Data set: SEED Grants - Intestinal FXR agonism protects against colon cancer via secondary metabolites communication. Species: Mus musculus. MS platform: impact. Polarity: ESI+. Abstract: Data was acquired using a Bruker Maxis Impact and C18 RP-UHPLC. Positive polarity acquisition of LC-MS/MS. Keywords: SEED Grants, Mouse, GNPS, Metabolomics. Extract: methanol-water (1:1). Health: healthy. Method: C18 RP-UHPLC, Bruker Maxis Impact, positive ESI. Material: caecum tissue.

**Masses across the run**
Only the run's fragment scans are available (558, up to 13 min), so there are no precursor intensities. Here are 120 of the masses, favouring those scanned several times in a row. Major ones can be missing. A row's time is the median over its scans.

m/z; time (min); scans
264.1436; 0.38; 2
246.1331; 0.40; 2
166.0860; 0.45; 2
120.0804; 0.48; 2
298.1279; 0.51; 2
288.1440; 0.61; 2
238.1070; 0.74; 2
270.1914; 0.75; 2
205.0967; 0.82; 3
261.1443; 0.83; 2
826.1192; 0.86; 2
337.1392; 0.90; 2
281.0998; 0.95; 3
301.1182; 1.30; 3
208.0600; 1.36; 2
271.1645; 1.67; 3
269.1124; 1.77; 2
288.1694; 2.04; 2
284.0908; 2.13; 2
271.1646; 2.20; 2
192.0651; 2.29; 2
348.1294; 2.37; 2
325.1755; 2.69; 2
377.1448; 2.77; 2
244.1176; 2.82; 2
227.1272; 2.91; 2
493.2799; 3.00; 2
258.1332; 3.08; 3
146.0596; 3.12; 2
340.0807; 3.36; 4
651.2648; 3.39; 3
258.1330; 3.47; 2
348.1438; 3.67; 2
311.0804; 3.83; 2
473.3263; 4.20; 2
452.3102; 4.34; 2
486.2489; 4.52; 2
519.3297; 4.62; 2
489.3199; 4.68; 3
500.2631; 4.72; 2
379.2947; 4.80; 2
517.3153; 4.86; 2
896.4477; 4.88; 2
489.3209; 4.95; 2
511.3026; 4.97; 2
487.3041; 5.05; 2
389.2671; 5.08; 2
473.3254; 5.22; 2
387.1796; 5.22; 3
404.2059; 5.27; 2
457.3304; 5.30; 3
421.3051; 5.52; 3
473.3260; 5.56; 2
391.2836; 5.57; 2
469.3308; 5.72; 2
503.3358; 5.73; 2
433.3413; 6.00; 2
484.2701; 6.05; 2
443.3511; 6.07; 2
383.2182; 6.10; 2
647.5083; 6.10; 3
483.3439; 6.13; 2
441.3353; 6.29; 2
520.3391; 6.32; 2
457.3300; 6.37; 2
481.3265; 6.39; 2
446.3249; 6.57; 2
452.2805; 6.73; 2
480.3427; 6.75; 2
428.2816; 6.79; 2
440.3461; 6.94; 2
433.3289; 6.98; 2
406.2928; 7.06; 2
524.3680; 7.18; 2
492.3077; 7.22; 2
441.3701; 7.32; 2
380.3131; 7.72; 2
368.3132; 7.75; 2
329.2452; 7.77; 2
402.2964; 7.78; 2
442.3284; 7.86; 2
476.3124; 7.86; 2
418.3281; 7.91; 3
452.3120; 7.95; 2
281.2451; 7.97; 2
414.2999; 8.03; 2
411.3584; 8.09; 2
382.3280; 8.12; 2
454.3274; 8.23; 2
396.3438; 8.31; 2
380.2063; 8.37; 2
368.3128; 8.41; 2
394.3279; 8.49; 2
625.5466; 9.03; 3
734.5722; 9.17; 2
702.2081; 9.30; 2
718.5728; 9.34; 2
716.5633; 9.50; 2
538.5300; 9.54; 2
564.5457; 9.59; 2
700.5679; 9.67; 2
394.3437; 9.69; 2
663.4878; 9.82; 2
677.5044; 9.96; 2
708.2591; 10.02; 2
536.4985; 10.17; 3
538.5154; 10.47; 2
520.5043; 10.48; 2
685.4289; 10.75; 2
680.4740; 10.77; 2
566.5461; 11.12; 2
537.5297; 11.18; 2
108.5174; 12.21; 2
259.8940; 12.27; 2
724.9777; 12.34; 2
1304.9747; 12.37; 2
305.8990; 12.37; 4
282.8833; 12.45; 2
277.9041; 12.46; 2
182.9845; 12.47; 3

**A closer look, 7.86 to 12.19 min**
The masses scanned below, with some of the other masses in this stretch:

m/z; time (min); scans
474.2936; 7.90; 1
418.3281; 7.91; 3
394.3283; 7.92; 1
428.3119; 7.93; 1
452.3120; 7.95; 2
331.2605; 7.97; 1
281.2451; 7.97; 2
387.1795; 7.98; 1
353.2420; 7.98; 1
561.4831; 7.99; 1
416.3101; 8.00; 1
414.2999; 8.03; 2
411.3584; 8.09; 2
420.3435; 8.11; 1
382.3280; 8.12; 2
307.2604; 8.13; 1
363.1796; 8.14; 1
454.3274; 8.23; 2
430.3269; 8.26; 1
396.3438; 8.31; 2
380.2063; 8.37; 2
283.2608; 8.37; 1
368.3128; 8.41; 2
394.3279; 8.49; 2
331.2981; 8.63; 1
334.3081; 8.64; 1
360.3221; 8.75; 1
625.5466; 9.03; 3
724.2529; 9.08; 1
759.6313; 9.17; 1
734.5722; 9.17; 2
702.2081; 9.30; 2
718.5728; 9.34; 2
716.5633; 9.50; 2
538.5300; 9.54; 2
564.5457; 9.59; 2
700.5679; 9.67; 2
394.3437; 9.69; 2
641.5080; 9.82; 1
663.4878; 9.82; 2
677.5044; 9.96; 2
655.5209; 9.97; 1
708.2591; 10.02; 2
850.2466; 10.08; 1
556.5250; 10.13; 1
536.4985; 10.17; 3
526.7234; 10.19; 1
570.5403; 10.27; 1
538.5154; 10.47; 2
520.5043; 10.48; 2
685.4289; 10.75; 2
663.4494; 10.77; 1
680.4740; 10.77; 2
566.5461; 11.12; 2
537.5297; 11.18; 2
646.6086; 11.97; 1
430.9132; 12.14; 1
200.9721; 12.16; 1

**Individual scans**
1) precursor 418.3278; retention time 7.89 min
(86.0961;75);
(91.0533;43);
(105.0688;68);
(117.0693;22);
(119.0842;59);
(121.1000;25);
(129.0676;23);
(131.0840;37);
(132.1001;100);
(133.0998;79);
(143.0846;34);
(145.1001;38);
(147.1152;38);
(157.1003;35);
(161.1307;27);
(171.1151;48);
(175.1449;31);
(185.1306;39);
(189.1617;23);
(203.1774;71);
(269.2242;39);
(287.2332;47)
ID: C26H43NO3, seen as [M+H]+: FA 20:4 amide of leucine. Compound class: N-acyl amide.

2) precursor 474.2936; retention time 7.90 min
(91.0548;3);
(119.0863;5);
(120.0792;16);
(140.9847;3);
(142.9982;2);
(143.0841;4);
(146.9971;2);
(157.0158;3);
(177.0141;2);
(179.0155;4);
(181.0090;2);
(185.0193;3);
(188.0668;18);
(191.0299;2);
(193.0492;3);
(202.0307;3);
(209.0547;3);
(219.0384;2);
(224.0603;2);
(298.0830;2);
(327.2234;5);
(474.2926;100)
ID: Likely the lipid FA 20:4 amide of phenylalanine (C29H41NO3, [M+Na]+). This ion alone may not settle the call. Confidence 0.89.

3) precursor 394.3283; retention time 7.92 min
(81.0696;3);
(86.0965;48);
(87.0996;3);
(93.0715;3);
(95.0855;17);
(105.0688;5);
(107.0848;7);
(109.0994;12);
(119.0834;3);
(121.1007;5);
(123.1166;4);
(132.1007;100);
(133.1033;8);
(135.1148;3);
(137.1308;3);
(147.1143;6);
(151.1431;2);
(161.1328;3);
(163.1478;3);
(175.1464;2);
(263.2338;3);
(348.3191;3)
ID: [M+H]+ of FA 18:2 amide of leucine, C24H43NO3; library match, given at the level the spectrum supports.

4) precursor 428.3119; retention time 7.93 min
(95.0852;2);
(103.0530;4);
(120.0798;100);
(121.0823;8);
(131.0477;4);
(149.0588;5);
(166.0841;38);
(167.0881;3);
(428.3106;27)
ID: A weak lead: FA 18:2 amide of phenylalanine, C27H41NO3, [M+H]+. Confidence 0.67.

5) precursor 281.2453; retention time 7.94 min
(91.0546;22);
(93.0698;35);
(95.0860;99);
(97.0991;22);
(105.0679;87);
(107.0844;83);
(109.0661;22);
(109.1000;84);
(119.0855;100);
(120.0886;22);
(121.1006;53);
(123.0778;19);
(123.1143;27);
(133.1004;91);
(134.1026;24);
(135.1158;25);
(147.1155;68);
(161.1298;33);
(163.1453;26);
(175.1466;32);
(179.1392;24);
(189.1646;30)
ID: Peaks explained: 119.0855 C9H11+, 95.0860 C7H11+. Likely formula C18H32O2 ([M+H]+, ion C18H33O2+). Confidence 0.75.

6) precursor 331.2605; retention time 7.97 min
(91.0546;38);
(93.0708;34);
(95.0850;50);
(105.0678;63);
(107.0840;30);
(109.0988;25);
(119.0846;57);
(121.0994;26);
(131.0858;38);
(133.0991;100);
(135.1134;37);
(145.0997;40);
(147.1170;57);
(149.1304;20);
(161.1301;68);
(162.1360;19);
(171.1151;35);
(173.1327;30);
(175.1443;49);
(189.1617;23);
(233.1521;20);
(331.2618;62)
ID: Best ion formula, uncertain: C22H35O2+. A better scan would help confirm this. Confidence 0.89.

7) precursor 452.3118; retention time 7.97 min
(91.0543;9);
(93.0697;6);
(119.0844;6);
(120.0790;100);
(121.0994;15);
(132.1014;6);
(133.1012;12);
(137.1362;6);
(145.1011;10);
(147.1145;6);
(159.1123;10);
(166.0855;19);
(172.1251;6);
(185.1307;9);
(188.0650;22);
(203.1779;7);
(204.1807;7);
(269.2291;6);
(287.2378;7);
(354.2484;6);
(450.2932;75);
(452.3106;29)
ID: Appears at about the same time as scan 2, and together they fit one molecule, C29H41NO3, as [M+Na]+ there and [M+H]+ here. That would make the ion C29H42NO3+.

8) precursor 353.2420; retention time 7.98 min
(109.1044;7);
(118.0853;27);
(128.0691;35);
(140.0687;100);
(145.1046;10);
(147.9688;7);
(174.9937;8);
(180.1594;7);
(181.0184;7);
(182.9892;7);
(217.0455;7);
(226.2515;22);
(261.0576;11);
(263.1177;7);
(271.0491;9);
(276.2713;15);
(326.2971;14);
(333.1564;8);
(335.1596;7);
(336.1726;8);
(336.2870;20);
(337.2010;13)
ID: The ion is C22H34NaO2+. This ion alone may not settle the call. Some main peaks are unassigned, so the spectrum may be mixed.

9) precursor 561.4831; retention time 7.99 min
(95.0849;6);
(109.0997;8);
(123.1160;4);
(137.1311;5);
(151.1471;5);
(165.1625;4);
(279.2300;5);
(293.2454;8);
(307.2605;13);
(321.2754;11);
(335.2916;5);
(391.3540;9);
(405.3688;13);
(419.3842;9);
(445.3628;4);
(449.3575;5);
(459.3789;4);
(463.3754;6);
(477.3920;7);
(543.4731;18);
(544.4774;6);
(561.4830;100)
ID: Fragment formulas: 543.4731 C36H63O3+, 405.3688 C27H49O2+. The ion is C36H65O4+. Confidence 1.00.

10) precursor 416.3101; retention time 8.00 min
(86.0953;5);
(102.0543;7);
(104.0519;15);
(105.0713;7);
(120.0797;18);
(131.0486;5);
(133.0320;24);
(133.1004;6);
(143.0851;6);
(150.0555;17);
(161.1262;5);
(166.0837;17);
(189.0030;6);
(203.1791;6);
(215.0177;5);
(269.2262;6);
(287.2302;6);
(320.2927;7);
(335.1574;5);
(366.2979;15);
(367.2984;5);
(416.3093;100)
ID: Elutes with scan 3, and together they fit one molecule, C24H43NO3, as [M+H]+ there and [M+Na]+ here. From this scan alone: By mass alone: 143.0851 C11H11+, 102.0543 C4H8NO2+, 86.0953 C5H12N+. Possible markers: 86.0953 (leucine or isoleucine immonium). Formula: undetermined. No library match.

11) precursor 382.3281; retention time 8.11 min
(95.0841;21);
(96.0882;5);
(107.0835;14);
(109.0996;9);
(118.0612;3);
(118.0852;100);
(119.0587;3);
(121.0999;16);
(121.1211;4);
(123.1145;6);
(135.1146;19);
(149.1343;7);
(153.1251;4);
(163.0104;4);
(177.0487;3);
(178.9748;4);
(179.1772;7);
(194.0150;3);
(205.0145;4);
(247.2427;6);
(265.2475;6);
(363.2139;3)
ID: A weak lead: FA 18:1 amide of norvaline, C23H43NO3, [M+H]+. Confidence 0.54.

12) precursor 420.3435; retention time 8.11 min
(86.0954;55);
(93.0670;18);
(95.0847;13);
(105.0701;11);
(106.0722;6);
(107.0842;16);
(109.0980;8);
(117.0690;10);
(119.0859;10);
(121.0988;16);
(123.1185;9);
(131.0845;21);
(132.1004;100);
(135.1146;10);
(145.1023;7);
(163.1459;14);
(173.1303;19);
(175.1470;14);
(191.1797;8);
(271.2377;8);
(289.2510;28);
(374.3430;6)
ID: Diagnostic: 86.0954 leucine/isoleucine immonium. Tentative: FA 20:3 amide of leucine (C26H45NO3, [M+H]+).

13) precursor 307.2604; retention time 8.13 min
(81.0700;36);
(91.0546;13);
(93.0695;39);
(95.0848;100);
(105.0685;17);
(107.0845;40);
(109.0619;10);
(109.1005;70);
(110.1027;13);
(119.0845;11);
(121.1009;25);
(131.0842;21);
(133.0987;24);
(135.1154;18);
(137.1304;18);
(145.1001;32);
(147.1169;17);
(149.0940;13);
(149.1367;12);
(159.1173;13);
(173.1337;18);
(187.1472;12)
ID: The ion is C20H35O2+. Confidence 0.99.

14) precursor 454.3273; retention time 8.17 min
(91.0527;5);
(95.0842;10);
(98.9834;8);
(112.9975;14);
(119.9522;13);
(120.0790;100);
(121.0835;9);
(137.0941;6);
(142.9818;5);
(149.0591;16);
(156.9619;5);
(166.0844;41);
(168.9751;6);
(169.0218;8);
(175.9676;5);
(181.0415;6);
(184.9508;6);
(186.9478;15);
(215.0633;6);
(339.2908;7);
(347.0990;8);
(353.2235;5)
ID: Likely formula C29H43NO3 ([M+H]+, ion C29H44NO3+). Confidence 0.82. Class: Carboxylic acids and derivatives.

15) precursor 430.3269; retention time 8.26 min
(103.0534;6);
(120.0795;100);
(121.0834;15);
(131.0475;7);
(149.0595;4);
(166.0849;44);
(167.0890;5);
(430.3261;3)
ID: Assigned ions: 166.0849 C9H12NO2+, 131.0475 C9H7O+, 120.0795 C8H10N+, 103.0534 C8H7+. Likely formula C27H43NO3 ([M+H]+, ion C27H44NO3+). Confidence 1.00. Class: Carboxylic acids and derivatives.

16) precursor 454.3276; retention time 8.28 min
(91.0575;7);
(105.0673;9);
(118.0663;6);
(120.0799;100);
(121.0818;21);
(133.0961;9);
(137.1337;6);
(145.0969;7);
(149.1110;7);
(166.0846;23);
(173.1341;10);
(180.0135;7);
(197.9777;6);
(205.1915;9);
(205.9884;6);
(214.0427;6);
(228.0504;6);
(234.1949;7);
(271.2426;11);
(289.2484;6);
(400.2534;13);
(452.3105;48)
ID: Likely formula C29H43NO3 ([M+H]+, ion C29H44NO3+). Confidence 0.86. Class: Carboxylic acids and derivatives.

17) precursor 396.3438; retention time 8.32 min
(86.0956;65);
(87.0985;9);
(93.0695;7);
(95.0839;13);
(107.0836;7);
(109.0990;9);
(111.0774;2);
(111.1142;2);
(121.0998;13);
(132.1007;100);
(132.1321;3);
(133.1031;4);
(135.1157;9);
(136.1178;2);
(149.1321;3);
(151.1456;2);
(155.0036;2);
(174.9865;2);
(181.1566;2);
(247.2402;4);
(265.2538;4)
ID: A weak lead: FA 18:1 amide of leucine, C24H45NO3, [M+H]+. Confidence 0.65.

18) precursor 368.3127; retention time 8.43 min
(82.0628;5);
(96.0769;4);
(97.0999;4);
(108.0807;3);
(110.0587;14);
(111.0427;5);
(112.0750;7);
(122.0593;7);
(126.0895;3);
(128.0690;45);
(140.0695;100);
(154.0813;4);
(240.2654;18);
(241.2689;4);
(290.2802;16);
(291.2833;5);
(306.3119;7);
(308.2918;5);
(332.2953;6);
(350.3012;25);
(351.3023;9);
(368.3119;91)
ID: Assigned ions: 350.3012 C22H40NO2+, 240.2654 C16H34N+, 140.0695 C7H10NO2+, 128.0690 C6H10NO2+. The ion is C22H42NO3+. Confidence 0.94.

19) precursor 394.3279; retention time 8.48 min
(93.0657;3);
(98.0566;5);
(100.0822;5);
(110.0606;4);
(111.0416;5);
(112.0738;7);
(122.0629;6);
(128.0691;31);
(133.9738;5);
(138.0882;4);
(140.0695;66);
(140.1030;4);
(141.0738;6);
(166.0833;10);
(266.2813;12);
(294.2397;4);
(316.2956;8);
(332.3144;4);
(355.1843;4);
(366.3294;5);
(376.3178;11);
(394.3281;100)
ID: The ion is C24H44NO3+. Confidence 0.96.

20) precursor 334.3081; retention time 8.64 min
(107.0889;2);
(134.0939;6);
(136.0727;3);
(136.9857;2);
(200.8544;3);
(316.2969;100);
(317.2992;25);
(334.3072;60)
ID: Assigned ions: 316.2969 C22H38N+, 134.0939 C9H12N+. The ion is C22H40NO+. Confidence 0.99.

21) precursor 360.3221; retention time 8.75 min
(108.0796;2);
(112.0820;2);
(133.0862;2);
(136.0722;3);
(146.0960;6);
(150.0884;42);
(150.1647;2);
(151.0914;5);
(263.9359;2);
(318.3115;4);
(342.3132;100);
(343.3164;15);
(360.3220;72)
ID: Mass differences fit H2O to 342.3132. By mass alone: 146.0960 C10H12N+. Formula: undetermined. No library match.

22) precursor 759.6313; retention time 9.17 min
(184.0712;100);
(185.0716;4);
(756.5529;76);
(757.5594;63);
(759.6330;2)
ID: [M+H]+ of SM 38:1;O2, C43H87N2O6P (rule-based lipid annotation).

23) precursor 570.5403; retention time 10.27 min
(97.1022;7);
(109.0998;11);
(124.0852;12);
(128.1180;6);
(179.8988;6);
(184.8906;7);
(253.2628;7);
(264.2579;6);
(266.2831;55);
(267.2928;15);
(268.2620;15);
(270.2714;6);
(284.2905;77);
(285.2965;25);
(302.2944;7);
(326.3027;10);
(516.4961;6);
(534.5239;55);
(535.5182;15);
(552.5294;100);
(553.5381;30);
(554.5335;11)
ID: Mass differences fit H2O to 552.5294. Peaks explained: 552.5294 C35H70NO3+, 284.2905 C18H38NO+. A weak lead: Cer 35:0;O3, C35H71NO4, [M+H]+. Confidence 0.50.

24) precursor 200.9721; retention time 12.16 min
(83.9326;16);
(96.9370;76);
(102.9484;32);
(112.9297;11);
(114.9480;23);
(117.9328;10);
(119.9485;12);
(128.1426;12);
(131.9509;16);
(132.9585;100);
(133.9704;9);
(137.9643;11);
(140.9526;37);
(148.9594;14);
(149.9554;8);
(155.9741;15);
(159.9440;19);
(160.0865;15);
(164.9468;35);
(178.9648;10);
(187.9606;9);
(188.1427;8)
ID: Likely inorganic or metal-containing ion. A better scan would help confirm this. Confidence 0.77.

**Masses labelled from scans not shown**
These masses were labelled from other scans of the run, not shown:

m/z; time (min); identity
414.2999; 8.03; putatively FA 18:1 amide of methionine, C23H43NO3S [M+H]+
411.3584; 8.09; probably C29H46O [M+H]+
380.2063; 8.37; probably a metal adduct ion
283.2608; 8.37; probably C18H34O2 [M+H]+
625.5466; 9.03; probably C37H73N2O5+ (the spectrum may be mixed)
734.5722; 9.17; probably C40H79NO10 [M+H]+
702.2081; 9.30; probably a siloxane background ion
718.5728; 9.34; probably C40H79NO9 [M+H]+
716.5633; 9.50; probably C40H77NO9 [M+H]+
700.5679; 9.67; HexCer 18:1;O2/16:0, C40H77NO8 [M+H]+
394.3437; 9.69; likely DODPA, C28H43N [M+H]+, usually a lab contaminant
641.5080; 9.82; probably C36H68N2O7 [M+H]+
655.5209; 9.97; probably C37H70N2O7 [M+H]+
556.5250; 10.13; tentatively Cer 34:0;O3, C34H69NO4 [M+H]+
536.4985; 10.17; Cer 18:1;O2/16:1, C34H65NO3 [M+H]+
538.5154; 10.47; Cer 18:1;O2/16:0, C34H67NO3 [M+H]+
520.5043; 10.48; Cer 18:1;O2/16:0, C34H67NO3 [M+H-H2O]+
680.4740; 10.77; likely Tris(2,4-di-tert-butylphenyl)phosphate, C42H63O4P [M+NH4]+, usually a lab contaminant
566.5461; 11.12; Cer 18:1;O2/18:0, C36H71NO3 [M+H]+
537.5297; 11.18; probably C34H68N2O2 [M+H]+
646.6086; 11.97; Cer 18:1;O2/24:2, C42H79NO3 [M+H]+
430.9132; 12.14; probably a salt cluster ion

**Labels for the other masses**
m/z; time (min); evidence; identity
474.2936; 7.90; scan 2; likely FA 20:4 amide of phenylalanine, C29H41NO3 [M+Na]+
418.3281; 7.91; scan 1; putatively FA 20:4 amide of leucine, C26H43NO3 [M+H]+
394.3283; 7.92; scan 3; putatively FA 18:2 amide of leucine, C24H43NO3 [M+H]+
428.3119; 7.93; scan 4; tentatively FA 18:2 amide of phenylalanine, C27H41NO3 [M+H]+
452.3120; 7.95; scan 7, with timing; probably [M+H]+ of the molecule that gives 474.2936 (likely FA 20:4 amide of phenylalanine)
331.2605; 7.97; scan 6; tentatively C22H35O2+
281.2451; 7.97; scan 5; probably C18H32O2 [M+H]+
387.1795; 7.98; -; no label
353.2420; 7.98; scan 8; probably C22H34NaO2+ (the spectrum may be mixed)
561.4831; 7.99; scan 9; C36H65O4+
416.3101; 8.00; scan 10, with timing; probably [M+Na]+ of the molecule that gives 394.3283 (putatively FA 18:2 amide of leucine)
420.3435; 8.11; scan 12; tentatively FA 20:3 amide of leucine or an isomer, C26H45NO3 [M+H]+
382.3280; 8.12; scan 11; tentatively FA 18:1 amide of norvaline, C23H43NO3 [M+H]+
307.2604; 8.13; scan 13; C20H35O2+
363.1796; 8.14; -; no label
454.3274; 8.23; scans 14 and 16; probably C29H43NO3 [M+H]+
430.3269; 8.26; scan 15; probably C27H43NO3 [M+H]+
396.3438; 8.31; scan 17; tentatively FA 18:1 amide of leucine, C24H45NO3 [M+H]+
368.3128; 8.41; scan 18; C22H42NO3+
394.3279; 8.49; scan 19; C24H44NO3+
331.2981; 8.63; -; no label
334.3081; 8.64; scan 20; C22H40NO+
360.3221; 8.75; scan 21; no label
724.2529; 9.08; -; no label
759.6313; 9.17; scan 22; SM 38:1;O2, C43H87N2O6P [M+H]+
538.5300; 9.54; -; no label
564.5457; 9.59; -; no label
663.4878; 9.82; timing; probably [M+Na]+ of the molecule that gives 641.5080 (C36H68N2O7)
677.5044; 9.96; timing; probably [M+Na]+ of the molecule that gives 655.5209 (C37H70N2O7)
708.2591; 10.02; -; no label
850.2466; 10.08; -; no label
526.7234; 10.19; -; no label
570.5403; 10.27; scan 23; tentatively Cer 35:0;O3, C35H71NO4 [M+H]+
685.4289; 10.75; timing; probably [M+Na]+ of the molecule that gives 680.4740 (likely Tris(2,4-di-tert-butylphenyl)phosphate), usually a lab contaminant
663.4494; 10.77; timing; probably [M+H]+ of the molecule that gives 680.4740 (likely Tris(2,4-di-tert-butylphenyl)phosphate), usually a lab contaminant
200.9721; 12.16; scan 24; probably an inorganic or metal-containing ion

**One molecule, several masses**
- At 7.90 min, 2 masses probably come from one molecule, likely FA 20:4 amide of phenylalanine (C29H41NO3): 474.2936 [M+Na]+ and 452.3120 [M+H]+.
- At 7.92 min, 2 masses probably come from one molecule, putatively FA 18:2 amide of leucine (C24H43NO3): 394.3283 [M+H]+ and 416.3101 [M+Na]+.
- At 9.82 min, 2 masses probably come from one molecule, C36H68N2O7: 641.5080 [M+H]+ and 663.4878 [M+Na]+.
- At 9.97 min, 2 masses probably come from one molecule, C37H70N2O7: 655.5209 [M+H]+ and 677.5044 [M+Na]+.
- At 10.77 min, 3 masses probably come from one molecule, likely Tris(2,4-di-tert-butylphenyl)phosphate (C42H63O4P), usually a lab contaminant: 680.4740 [M+NH4]+, 663.4494 [M+H]+ and 685.4289 [M+Na]+.